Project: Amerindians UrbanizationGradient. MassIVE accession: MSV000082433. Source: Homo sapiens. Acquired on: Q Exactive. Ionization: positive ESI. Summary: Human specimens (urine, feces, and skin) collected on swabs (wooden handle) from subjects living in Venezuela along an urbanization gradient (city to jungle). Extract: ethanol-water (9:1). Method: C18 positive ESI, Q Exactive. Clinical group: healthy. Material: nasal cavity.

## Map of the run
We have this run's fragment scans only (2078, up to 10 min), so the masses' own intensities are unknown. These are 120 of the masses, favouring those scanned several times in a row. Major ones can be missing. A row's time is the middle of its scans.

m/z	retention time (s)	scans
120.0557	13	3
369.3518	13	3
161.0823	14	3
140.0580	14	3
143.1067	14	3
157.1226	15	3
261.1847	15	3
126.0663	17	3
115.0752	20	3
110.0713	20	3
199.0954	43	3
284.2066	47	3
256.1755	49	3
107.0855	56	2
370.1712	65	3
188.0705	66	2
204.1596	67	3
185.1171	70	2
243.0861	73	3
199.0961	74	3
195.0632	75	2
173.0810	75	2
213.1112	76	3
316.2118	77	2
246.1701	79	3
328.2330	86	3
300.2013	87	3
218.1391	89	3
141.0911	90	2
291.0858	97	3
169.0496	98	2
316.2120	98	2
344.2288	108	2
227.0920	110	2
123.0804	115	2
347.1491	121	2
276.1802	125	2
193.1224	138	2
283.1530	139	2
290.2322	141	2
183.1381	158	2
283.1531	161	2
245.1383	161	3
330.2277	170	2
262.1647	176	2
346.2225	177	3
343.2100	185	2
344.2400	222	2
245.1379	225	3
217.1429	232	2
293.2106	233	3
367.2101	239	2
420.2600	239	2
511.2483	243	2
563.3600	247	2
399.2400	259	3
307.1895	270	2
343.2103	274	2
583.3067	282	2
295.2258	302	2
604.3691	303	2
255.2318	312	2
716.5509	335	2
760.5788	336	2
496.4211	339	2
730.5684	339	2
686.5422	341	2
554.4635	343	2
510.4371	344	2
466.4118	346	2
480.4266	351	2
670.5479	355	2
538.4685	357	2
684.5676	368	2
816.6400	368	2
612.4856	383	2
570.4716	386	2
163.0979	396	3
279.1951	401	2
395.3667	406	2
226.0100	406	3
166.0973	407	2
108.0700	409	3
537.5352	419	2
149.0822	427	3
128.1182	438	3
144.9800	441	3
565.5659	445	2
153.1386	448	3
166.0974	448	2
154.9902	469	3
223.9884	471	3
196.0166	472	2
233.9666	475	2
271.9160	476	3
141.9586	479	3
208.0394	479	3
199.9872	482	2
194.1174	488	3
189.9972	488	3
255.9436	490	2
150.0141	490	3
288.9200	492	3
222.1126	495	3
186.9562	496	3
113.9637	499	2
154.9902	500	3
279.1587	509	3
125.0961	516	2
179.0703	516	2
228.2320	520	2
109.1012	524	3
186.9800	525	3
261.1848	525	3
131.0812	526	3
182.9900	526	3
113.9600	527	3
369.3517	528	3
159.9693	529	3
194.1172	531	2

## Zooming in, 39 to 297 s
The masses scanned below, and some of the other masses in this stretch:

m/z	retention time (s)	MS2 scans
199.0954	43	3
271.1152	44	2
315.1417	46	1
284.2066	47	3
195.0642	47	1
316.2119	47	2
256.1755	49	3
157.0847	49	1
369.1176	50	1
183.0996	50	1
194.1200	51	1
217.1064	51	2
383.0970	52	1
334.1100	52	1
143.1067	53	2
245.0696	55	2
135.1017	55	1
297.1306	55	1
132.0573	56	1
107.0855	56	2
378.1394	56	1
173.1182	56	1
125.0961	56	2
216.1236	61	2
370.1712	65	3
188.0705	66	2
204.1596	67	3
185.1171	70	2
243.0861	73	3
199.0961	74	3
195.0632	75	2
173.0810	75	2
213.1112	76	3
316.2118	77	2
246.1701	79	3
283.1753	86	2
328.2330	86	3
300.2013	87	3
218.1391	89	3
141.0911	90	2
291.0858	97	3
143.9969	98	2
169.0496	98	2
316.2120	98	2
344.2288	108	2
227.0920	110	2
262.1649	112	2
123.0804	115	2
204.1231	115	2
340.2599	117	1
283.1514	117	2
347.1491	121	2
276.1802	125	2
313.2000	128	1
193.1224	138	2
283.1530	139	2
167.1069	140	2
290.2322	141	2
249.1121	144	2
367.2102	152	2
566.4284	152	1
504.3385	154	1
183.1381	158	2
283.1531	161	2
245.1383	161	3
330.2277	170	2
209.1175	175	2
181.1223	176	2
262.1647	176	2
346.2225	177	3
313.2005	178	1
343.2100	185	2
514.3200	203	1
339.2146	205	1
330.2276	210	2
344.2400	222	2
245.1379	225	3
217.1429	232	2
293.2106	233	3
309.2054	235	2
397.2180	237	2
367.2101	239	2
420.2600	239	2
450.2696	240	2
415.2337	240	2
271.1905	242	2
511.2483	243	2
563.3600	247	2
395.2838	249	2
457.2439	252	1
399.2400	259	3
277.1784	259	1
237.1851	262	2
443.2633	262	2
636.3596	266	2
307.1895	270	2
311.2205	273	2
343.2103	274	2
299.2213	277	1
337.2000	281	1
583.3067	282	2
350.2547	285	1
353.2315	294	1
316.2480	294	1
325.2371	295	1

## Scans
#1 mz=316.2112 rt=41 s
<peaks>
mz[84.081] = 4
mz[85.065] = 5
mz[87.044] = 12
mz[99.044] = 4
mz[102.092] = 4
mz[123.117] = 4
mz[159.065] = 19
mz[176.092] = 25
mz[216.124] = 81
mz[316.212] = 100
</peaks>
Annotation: [M+H]+ of C16H29NO5; best candidate, uncertain: COC(=O)CCC(=O)OCCN1C(C)(C)CC(O)CC1(C)C.
Candidates for C16H29NO5 [M+H]+, with the chance of each:
  COC(=O)CCC(=O)OCCN1C(C)(C)CC(O)CC1(C)C (0.64)
  C=C(CC(=O)OC)OOCCN1C(C)(C)CC(O)CC1(C)C (0.06)
  COC(=O)CCC(=O)OCCN1C(C)(C)CCC(O)C1(C)C (0.03)
  something else (0.27)
Peak assignments:
  316.212: precursor
  216.124: C10H18NO4+
  176.092: C7H14NO4+
  159.065: C7H11O4+
  123.117: C9H15+
  102.092: C5H12NO+
  99.044: C5H7O2+
  87.044: C4H7O2+
  85.065: C5H9O+
  84.081: C5H10N+

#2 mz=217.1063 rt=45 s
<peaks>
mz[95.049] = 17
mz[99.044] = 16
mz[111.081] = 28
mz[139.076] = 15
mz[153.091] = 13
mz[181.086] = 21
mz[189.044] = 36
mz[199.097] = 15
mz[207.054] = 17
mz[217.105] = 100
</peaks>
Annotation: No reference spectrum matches. No confident formula. Precursor loses H2O to 199.097, 2 H2O to 181.086, CH2O2 + H2O to 153.091.

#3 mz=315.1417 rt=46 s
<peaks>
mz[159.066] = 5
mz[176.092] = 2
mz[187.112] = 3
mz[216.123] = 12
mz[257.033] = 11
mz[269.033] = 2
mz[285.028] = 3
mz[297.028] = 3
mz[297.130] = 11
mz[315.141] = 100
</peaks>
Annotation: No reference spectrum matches. No confident formula. Precursor loses H2O to 297.130.

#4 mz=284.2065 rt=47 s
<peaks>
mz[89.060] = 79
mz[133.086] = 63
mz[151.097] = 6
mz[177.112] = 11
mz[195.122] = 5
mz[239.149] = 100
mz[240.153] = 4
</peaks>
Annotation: [M+NH4]+ of C12H26O6; best candidate, uncertain: 3,6,9,12,15-Pentaoxaheptadecan-1-ol, CCOCCOCCOCCOCCOCCO. Likely class: Organooxygen compounds.
Candidates for C12H26O6 [M+NH4]+, with the chance of each:
  3,6,9,12,15-Pentaoxaheptadecan-1-ol, CCOCCOCCOCCOCCOCCO (0.55)
  something else (0.45)
Peak assignments:
  239.149: C10H23O6+ (loss of C2H7N)
  195.122: C8H19O5+ (loss of C4H11NO)
  151.097: C6H15O4+
  133.086: C6H13O3+
  89.060: C4H9O2+

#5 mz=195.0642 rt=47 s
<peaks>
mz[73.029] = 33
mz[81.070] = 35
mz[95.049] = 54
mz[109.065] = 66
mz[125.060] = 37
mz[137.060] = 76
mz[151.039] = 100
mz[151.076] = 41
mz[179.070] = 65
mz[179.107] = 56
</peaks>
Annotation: Tentative composition C8H12NaO4+.
Candidates for C8H12O4 [M+Na]+, with the chance of each:
  1,4-Cyclohexanedicarboxylic acid, O=C(O)C1CCC(C(=O)O)CC1 (0.08)
  3,4-dihydroxy-5-methylcyclohexene-1-carboxylic acid, CC1CC(C(=O)O)=CC(O)C1O (0.05)
  something else (0.87)
Peak assignments:
  137.060: C8H9O2+
  125.060: C7H9O2+ (loss of CH3NaO2)
  109.065: C7H9O+ (loss of CH3NaO3)
  95.049: C6H7O+
  81.070: C6H9+
  73.029: C3H5O2+

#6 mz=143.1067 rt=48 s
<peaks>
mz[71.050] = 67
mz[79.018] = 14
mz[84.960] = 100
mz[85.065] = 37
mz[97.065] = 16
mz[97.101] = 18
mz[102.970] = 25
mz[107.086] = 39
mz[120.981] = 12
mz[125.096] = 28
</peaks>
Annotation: Ion C8H15O2+, likely [M+H]+ of C8H14O2; structure open.
Peak assignments:
  107.086: C8H11+ (loss of 2 H2O)
  97.101: C7H13+ (loss of CH2O2)
  97.065: C6H9O+ (loss of C2H6O)
  85.065: C5H9O+ (loss of C3H6O)
  71.050: C4H7O+ (loss of C4H8O)

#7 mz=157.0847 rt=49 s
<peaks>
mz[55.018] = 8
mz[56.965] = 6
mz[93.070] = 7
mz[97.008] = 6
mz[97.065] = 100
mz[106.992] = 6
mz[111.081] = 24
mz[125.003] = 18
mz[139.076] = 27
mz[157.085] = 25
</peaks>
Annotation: Ion C8H13O3+, likely [M+H]+ of C8H12O3; structure open.
Candidates for C8H12O3 [M+H]+, with the chance of each:
  6-(2-oxopropyl)oxan-2-one, CC(=O)CC1CCCC(=O)O1 (0.14)
  5-butanoyloxolan-2-one, CCCC(=O)C1CCC(=O)O1 (0.08)
  3-(3-oxobutyl)oxolan-2-one, CC(=O)CCC1CCOC1=O (0.04)
  something else (0.74)
Peak assignments:
  157.085: precursor
  139.076: C8H11O2+ (loss of H2O)
  111.081: C7H11O+ (loss of CH2O2)
  97.065: C6H9O+ (loss of C2H4O2)
  93.070: C7H9+ (loss of CH2O2 + H2O)
  55.018: C3H3O+

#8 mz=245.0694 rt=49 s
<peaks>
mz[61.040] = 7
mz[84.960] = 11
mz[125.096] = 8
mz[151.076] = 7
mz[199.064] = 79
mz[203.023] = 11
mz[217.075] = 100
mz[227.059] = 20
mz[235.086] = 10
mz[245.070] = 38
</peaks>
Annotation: Likely metal adduct ion.

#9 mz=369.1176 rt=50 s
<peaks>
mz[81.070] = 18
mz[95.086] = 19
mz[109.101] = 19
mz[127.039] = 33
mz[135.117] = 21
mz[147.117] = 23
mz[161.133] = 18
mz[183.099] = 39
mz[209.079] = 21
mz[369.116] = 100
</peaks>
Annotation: Tentative composition C15H22NaO9+.
Peak assignments:
  369.116: precursor
  209.079: C9H14NaO4+
  183.099: C8H16NaO3+
  161.133: C12H17+
  147.117: C11H15+
  135.117: C10H15+
  127.039: C6H7O3+
  109.101: C8H13+
  95.086: C7H11+
  81.070: C6H9+

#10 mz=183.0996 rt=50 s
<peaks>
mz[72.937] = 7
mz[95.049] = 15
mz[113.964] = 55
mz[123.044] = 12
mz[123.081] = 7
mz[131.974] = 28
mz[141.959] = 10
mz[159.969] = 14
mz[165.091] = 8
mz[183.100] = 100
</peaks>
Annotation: Tentative composition C6H11N6O+. A better scan would help confirm this.

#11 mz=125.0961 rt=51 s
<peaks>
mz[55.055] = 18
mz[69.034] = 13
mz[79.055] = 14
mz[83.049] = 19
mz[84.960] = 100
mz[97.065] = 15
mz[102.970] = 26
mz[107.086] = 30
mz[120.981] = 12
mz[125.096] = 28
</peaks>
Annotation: Elutes with scan 6, and the two masses fit one molecule, C8H14O2, as [M+H]+ there and [M+H-H2O]+ here. So this ion is probably C8H13O+.

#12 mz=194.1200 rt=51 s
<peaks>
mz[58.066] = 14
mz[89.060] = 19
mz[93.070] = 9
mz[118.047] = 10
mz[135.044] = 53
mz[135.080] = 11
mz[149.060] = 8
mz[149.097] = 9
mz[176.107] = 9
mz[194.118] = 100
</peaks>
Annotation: Ion C11H16NO2+, likely [M+H]+ of C11H15NO2; structure open.
Peak assignments:
  194.118: precursor
  176.107: C11H14NO+ (loss of H2O)
  149.097: C10H13O+ (loss of CH3NO)
  149.060: C9H9O2+ (loss of C2H7N)
  135.080: C9H11O+ (loss of C2H5NO)
  135.044: C8H7O2+ (loss of C3H9N)
  93.070: C7H9+
  58.066: C3H8N+

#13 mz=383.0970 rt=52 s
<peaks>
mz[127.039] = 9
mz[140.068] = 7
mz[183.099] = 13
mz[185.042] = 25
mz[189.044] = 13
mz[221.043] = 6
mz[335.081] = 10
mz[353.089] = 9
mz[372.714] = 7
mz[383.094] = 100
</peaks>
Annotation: Tentative composition C15H20NaO10+.
Peak assignments:
  383.094: precursor
  221.043: C9H10NaO5+
  185.042: C6H10NaO5+
  183.099: C8H16NaO3+
  127.039: C6H7O3+

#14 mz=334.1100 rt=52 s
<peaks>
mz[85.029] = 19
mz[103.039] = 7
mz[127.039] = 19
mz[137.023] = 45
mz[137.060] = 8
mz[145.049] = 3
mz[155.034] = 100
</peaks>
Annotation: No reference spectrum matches. Tentative formulas, best first: C17H20NO4S+, score 0.37; C11H21NNaO9+, score 0.15. By mass alone: 103.039 C4H7O3+, 85.029 C4H5O2+.

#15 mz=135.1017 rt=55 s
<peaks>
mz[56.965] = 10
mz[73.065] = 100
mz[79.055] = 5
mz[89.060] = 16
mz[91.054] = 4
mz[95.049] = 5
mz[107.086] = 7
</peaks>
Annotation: Ion C6H15O3+, likely [M+H]+ of C6H14O3; structure open. A better scan would help confirm this.
Candidates for C6H14O3 [M+H]+, with the chance of each:
  2-(2-Ethoxyethoxy)ethanol, CCOCCOCCO (0.47)
  2-(1-ethoxyethoxy)ethanol, CCOC(C)OCCO (0.03)
  something else (0.50)
Peak assignments:
  89.060: C4H9O2+ (loss of C2H6O)
  73.065: C4H9O+ (loss of C2H6O2)

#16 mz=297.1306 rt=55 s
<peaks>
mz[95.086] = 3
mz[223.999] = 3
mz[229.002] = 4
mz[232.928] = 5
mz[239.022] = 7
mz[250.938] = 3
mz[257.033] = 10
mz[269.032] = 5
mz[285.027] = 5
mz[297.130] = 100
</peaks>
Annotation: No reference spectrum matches. No confident formula. By mass alone: 95.086 C7H11+.

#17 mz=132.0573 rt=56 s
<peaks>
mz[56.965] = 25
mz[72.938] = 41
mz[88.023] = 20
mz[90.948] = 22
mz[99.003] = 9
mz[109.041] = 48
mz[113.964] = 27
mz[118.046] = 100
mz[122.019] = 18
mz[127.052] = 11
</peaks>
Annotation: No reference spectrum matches. No confident formula.

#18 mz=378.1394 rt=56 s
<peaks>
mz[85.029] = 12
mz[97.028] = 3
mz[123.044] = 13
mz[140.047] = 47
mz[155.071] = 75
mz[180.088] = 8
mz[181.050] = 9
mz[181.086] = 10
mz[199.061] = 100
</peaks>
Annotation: Glucosyringic acid, COc1cc(C(=O)O)cc(OC)c1OC1OC(CO)C(O)C(O)C1O or a close isomer (C15H20O10, [M+NH4]+). Likely class: Tannins.
Candidates for C15H20O10 [M+NH4]+, with the chance of each:
  Glucosyringic acid, COc1cc(C(=O)O)cc(OC)c1OC1OC(CO)C(O)C(O)C1O (0.40)
  Benzoic acid + 1O, 2MeO, O-Hex, COc1cc(C(=O)OC2OC(CO)C(O)C(O)C2O)cc(OC)c1O (0.12)
  something else (0.48)
Peak assignments:
  199.061: C9H11O5+
  181.086: C10H13O3+
  181.050: C9H9O4+
  180.088: C6H14NO5+
  155.071: C8H11O3+
  140.047: C7H8O3+•
  123.044: C7H7O2+
  85.029: C4H5O2+

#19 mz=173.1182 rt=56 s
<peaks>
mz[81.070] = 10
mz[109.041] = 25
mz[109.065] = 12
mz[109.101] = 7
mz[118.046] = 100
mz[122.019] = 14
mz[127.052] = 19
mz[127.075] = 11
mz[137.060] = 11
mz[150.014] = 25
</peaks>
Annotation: Ion C9H17O3+, likely [M+H]+ of C9H16O3; structure open. Much of the strong signal is not assigned to this ion.

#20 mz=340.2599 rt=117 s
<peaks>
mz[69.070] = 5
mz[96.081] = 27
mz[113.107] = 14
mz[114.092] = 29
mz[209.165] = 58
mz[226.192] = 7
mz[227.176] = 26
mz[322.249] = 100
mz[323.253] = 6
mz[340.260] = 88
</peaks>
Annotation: [M+H]+ of C18H33N3O3, probably O=C1CCCCCNC(=O)CCCCCNC(=O)CCCCCN1. Likely class: Lactams.
Candidates for C18H33N3O3 [M+H]+, with the chance of each:
  O=C1CCCCCNC(=O)CCCCCNC(=O)CCCCCN1 (0.75)
  something else (0.25)
Peak assignments:
  340.260: precursor
  322.249: C18H32N3O2+ (loss of H2O)
  227.176: C12H23N2O2+
  226.192: C12H24N3O+
  209.165: C12H21N2O+
  114.092: C6H12NO+
  113.107: C6H13N2+
  96.081: C6H10N+
  69.070: C5H9+

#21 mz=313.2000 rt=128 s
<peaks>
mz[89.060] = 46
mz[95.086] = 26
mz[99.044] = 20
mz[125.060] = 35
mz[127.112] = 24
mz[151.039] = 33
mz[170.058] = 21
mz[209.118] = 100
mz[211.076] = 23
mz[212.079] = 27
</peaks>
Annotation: Ion C17H29O5+, likely [M+H]+ of C17H28O5; structure open. A better scan would help confirm this.
Candidates for C17H28O5 [M+H]+, with the chance of each:
  CCC1OC(=O)C(C)C(O)C(C)CC(C)C(=O)C=C(C)C1O (0.06)
  Methynolide, CCC1OC(=O)C(C)C(O)C(C)CC(C)C(=O)C=CC1(C)O (0.04)
  something else (0.90)
Peak assignments:
  209.118: C12H17O3+
  170.058: C8H10O4+•
  151.039: C8H7O3+
  127.112: C8H15O+
  125.060: C7H9O2+
  99.044: C5H7O2+
  95.086: C7H11+

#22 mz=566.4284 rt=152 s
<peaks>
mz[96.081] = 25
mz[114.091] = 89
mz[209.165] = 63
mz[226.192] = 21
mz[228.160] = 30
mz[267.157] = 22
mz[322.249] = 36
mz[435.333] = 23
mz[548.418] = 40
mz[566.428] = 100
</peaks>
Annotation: [M+H]+ of C30H55N5O5; best candidate, uncertain: O=C1CCCCCNC(=O)CCCCCNC(=O)CCCCCNC(=O)CCCCCNC(=O)CCCCCN1.
Candidates for C30H55N5O5 [M+H]+, with the chance of each:
  O=C1CCCCCNC(=O)CCCCCNC(=O)CCCCCNC(=O)CCCCCNC(=O)CCCCCN1 (0.57)
  something else (0.43)
Peak assignments:
  566.428: precursor
  548.418: C30H54N5O4+ (loss of H2O)
  435.333: C24H43N4O3+
  322.249: C18H32N3O2+
  267.157: C13H21N3O3+•
  228.160: C12H22NO3+
  226.192: C12H24N3O+
  209.165: C12H21N2O+
  114.091: C6H12NO+
  96.081: C6H10N+

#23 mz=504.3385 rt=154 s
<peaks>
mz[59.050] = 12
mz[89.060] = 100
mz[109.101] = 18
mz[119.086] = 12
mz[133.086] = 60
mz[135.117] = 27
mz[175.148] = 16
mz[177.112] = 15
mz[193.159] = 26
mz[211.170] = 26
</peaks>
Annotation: Ion C22H50NO11+, likely [M+NH4]+ of C22H46O11; structure open. A better scan would help confirm this.
Candidates for C22H46O11 [M+NH4]+, with the chance of each:
  CC(O)COC(C)COCCOCCOCCOCCOCCOCCOCCOCCO (in silico) (0.07)
  COCCOCCOCCOCCOCCOCCOCCOCCOCCOCCOC (0.07)
  COCCOCCOCCOCCOCCOCCOCCOCCOCCOCCCO (0.03)
  something else (0.83)
Peak assignments:
  211.170: C13H23O2+
  193.159: C13H21O+
  177.112: C8H17O4+
  175.148: C13H19+
  135.117: C10H15+
  133.086: C6H13O3+
  119.086: C9H11+
  109.101: C8H13+
  89.060: C4H9O2+
  59.050: C3H7O+

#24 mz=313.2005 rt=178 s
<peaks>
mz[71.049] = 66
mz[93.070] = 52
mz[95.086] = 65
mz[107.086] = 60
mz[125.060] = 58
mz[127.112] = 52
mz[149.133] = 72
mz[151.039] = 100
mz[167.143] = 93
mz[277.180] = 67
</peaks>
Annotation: Ion C17H29O5+, likely [M+H]+ of C17H28O5; structure open.
Peak assignments:
  277.180: C17H25O3+ (loss of 2 H2O)
  167.143: C11H19O+
  151.039: C8H7O3+
  149.133: C11H17+
  127.112: C8H15O+
  125.060: C7H9O2+
  107.086: C8H11+
  95.086: C7H11+
  93.070: C7H9+
  71.049: C4H7O+

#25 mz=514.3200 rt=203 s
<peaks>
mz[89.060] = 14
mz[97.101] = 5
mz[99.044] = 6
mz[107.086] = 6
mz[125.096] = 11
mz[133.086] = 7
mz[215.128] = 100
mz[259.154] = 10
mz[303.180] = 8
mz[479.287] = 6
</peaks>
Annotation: Ion C23H48NO11+, likely [M+NH4]+ of C23H44O11; structure open.
Peak assignments:
  479.287: C23H43O10+ (loss of H2O + NH3)
  259.154: C13H23O5+
  215.128: C11H19O4+
  133.086: C6H13O3+
  107.086: C8H11+
  99.044: C5H7O2+
  97.101: C7H13+
  89.060: C4H9O2+

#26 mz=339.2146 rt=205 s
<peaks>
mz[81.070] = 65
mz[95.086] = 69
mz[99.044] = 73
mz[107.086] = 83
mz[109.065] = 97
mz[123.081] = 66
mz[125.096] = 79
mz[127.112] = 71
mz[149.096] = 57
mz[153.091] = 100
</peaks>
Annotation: Tentative composition C19H31O5+. This ion alone may not settle the call.
Peak assignments:
  153.091: C9H13O2+
  149.096: C10H13O+
  127.112: C8H15O+
  109.065: C7H9O+
  107.086: C8H11+
  99.044: C5H7O2+
  95.086: C7H11+
  81.070: C6H9+

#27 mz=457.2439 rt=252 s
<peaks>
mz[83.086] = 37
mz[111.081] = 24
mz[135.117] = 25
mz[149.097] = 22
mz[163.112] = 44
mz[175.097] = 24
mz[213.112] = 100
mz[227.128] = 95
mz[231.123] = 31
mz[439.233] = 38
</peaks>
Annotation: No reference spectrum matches. Tentative formulas, best first: C23H37O9+, score 0.81; C24H33N4O5+, score 0.11. If right, neutral C23H36O9, [M+H]+. If C23H37O9+: assigned product ions: 439.233 C23H35O8+, 231.123 C11H19O5+, 227.128 C12H19O4+, 213.112 C11H17O4+, 175.097 C8H15O4+, 163.112 C11H15O+, 149.097 C10H13O+, 135.117 C10H15+, 111.081 C7H11O+, 83.086 C6H11+. Precursor loses H2O to 439.233.

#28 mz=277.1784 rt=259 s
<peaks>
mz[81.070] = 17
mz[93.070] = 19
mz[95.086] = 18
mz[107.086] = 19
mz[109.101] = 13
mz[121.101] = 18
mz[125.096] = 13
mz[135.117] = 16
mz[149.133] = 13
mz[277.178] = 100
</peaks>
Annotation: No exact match. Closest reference: FA 18:3;O2 ([M+H-H2O]+ 293.2111), shifted by -16.0313 (-CH4). (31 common, 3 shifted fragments) Ion formula C17H25O3+. Treat the relationship as a lead only.
Peak assignments:
  277.178: precursor
  135.117: C10H15+
  109.101: C8H13+
  107.086: C8H11+
  95.086: C7H11+
  93.070: C7H9+
  81.070: C6H9+

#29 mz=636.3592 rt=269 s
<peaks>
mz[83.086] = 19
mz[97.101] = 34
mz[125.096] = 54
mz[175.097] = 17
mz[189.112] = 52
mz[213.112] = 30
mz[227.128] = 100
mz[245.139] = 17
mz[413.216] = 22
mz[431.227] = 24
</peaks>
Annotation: Ion C30H54NO13+, likely [M+NH4]+ of C30H50O13; structure open.
Peak assignments:
  431.227: C21H35O9+
  413.216: C21H33O8+
  245.139: C12H21O5+
  227.128: C12H19O4+
  213.112: C11H17O4+
  189.112: C9H17O4+
  175.097: C8H15O4+
  97.101: C7H13+
  83.086: C6H11+

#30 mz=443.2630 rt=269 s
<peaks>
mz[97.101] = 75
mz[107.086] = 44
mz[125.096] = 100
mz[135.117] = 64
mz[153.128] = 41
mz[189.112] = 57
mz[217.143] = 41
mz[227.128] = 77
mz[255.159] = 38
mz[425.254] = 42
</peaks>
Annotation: Tentative composition C23H39O8+. Possibly formed in the source.
Peak assignments:
  425.254: C23H37O7+ (loss of H2O)
  255.159: C14H23O4+
  227.128: C12H19O4+
  217.143: C11H21O4+
  189.112: C9H17O4+
  153.128: C10H17O+
  135.117: C10H15+
  107.086: C8H11+
  97.101: C7H13+

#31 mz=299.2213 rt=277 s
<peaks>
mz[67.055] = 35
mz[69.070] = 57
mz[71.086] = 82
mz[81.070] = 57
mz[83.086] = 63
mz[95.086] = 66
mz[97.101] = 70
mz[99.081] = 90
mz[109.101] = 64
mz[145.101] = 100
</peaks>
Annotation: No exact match. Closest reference: FA 18:1;O2 ([M+H-H2O]+ 297.2424), shifted by +1.9793 (+O -CH2). (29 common, 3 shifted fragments) That gives C17H31O4+. The link is tentative.
Peak assignments:
  145.101: C11H13+
  109.101: C8H13+
  99.081: C6H11O+
  97.101: C7H13+
  95.086: C7H11+
  83.086: C6H11+
  81.070: C6H9+
  71.086: C5H11+
  69.070: C5H9+
  67.055: C5H7+

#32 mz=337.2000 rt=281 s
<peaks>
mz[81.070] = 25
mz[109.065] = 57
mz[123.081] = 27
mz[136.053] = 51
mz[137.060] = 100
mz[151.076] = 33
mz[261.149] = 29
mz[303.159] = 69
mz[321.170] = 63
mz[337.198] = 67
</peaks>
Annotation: Tentative composition C19H29O5+.
Peak assignments:
  337.198: precursor
  321.170: C18H25O5+ (loss of CH4)
  303.159: C18H23O4+
  261.149: C16H21O3+ (loss of C3H8O2)
  151.076: C9H11O2+
  137.060: C8H9O2+
  136.053: C8H8O2+•
  109.065: C7H9O+
  81.070: C6H9+

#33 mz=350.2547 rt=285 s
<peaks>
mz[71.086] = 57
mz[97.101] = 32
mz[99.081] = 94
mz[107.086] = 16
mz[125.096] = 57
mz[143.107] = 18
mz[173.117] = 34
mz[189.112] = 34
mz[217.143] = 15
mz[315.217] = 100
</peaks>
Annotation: Ion C17H36NO6+, likely [M+NH4]+ of C17H32O6; structure open.
Peak assignments:
  315.217: C17H31O5+ (loss of H2O + NH3)
  217.143: C11H21O4+
  189.112: C9H17O4+
  173.117: C9H17O3+
  143.107: C8H15O2+
  107.086: C8H11+
  99.081: C6H11O+
  97.101: C7H13+
  71.086: C5H11+

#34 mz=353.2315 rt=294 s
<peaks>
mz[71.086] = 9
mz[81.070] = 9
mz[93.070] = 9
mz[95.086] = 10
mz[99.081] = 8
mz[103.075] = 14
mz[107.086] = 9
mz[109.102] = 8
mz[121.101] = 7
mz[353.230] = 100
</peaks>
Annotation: Level 4: C20H33O5+.
Peak assignments:
  353.230: precursor
  109.102: C8H13+
  107.086: C8H11+
  103.075: C5H11O2+
  99.081: C6H11O+
  95.086: C7H11+
  93.070: C7H9+
  81.070: C6H9+
  71.086: C5H11+

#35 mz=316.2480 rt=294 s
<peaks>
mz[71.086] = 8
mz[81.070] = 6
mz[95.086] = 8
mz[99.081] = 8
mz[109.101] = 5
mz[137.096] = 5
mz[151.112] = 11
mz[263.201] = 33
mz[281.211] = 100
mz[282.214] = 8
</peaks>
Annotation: Composition C17H34NO4+; not identified further.
Peak assignments:
  281.211: C17H29O3+ (loss of H2O + NH3)
  263.201: C17H27O2+ (loss of 2 H2O + NH3)
  151.112: C10H15O+
  137.096: C9H13O+
  109.101: C8H13+
  99.081: C6H11O+
  95.086: C7H11+
  81.070: C6H9+
  71.086: C5H11+

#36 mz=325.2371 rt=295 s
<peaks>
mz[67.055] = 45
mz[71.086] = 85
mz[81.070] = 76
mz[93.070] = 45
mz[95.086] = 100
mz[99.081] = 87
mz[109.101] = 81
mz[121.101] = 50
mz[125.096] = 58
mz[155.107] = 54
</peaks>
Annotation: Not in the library, but it fragments like FA 18:3;O offset by +30.0106 = +CH2O. 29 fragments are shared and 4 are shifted. So [M+H]+ of C19H32O4. Treat the relationship as a lead only.
Peak assignments:
  155.107: C9H15O2+
  109.101: C8H13+
  99.081: C6H11O+
  95.086: C7H11+
  93.070: C7H9+
  81.070: C6H9+
  71.086: C5H11+
  67.055: C5H7+

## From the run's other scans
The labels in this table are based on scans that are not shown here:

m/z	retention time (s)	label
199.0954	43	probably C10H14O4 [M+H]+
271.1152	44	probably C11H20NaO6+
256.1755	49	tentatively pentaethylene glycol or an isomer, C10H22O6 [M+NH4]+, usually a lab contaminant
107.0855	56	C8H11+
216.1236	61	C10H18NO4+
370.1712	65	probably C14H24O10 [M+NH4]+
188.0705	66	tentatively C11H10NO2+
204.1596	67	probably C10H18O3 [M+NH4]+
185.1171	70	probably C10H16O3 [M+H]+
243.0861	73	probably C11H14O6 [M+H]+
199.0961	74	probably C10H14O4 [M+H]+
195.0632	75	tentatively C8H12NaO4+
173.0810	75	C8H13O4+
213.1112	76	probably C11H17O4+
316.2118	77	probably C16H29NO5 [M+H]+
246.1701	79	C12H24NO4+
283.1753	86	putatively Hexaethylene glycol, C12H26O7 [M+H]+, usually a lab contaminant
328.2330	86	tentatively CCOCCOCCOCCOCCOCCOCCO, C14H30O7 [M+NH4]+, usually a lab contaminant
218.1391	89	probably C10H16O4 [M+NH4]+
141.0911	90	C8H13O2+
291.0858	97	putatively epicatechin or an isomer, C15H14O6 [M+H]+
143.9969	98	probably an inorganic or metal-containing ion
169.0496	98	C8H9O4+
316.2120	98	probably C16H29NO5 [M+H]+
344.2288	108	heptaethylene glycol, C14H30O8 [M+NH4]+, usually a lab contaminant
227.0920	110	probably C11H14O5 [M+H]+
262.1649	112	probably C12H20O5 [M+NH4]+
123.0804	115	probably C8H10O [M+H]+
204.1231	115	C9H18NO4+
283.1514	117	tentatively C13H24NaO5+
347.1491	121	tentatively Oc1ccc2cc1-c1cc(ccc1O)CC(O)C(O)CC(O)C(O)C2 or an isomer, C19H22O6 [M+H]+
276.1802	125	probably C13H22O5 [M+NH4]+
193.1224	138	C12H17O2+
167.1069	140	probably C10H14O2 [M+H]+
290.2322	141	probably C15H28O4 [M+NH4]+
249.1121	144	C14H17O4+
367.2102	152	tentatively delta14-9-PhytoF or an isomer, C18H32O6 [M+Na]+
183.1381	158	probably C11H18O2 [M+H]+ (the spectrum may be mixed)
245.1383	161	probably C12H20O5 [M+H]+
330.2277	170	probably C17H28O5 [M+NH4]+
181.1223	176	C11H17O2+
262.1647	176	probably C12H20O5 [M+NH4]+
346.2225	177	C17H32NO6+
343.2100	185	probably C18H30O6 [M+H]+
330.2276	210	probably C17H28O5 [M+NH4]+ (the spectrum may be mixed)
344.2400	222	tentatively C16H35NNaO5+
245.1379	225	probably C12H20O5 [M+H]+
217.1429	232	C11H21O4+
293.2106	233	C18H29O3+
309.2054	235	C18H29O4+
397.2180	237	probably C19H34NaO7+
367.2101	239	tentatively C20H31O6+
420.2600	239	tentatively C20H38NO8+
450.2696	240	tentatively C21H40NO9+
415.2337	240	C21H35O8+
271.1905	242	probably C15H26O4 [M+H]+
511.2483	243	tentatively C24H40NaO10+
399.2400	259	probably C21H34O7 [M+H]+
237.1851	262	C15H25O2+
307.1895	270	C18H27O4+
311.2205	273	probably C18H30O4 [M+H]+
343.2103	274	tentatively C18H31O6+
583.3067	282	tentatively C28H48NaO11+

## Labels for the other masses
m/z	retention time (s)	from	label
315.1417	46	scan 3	unlabelled
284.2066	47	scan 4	tentatively 3,6,9,12,15-Pentaoxaheptadecan-1-ol, C12H26O6 [M+NH4]+, usually a lab contaminant
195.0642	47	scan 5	tentatively C8H12NaO4+
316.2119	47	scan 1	tentatively COC(=O)CCC(=O)OCCN1C(C)(C)CC(O)CC1(C)C, C16H29NO5 [M+H]+, usually a lab contaminant
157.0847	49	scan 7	probably C8H12O3 [M+H]+
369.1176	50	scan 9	tentatively C15H22NaO9+
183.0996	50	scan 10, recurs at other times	tentatively C6H11N6O+ (perhaps background, or a peak's tail)
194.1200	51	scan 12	probably C11H15NO2 [M+H]+
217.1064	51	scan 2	unlabelled
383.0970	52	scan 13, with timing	probably [M+Na]+ of the molecule that gives 378.1394 (Glucosyringic acid or an isomer)
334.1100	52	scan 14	unlabelled
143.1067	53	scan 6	probably C8H14O2 [M+H]+
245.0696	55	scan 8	probably a metal adduct ion
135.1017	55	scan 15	probably C6H14O3 [M+H]+
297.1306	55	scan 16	unlabelled
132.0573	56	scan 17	unlabelled
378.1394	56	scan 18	Glucosyringic acid or an isomer, C15H20O10 [M+NH4]+
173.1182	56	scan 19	probably C9H16O3 [M+H]+ (the spectrum may be mixed)
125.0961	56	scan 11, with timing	probably [M+H-H2O]+ of the molecule that gives 143.1067 (C8H14O2)
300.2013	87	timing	probably [M+NH4]+ of the molecule that gives 283.1753 (putatively Hexaethylene glycol), usually a lab contaminant
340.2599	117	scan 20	likely O=C1CCCCCNC(=O)CCCCCNC(=O)CCCCCN1, C18H33N3O3 [M+H]+, usually a lab contaminant
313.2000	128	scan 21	probably C17H28O5 [M+H]+
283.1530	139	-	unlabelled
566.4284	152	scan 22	tentatively O=C1CCCCCNC(=O)CCCCCNC(=O)CCCCCNC(=O)CCCCCNC(=O)CCCCCN1, C30H55N5O5 [M+H]+, usually a lab contaminant
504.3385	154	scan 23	probably C22H46O11 [M+NH4]+, in a PEG-type series, so probably a contaminant
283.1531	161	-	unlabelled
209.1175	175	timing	probably [M+H-2H2O]+ of the molecule that gives 262.1647 (C12H20O5)
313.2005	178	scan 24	probably C17H28O5 [M+H]+
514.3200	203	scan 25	probably C23H44O11 [M+NH4]+
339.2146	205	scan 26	tentatively C19H31O5+
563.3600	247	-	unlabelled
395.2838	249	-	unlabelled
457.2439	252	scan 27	unlabelled
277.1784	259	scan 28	C17H25O3+
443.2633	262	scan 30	tentatively C23H39O8+
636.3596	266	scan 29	probably C30H50O13 [M+NH4]+
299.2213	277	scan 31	C17H31O4+
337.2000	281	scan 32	tentatively C19H29O5+
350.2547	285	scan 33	probably C17H32O6 [M+NH4]+
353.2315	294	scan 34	C20H33O5+
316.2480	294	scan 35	C17H34NO4+
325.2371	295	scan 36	probably C19H32O4 [M+H]+

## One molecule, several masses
- At 53 s, 2 masses probably come from one molecule, C8H14O2: 143.1067 [M+H]+ and 125.0961 [M+H-H2O]+.
- At 56 s, 2 masses probably come from one molecule, Glucosyringic acid or an isomer (C15H20O10): 378.1394 [M+NH4]+ and 383.0970 [M+Na]+.
- At 86 s, 2 masses probably come from one molecule, putatively Hexaethylene glycol (C12H26O7), usually a lab contaminant: 283.1753 [M+H]+ and 300.2013 [M+NH4]+.
- At 176 s, 2 masses probably come from one molecule, C12H20O5: 262.1647 [M+NH4]+ and 209.1175 [M+H-2H2O]+.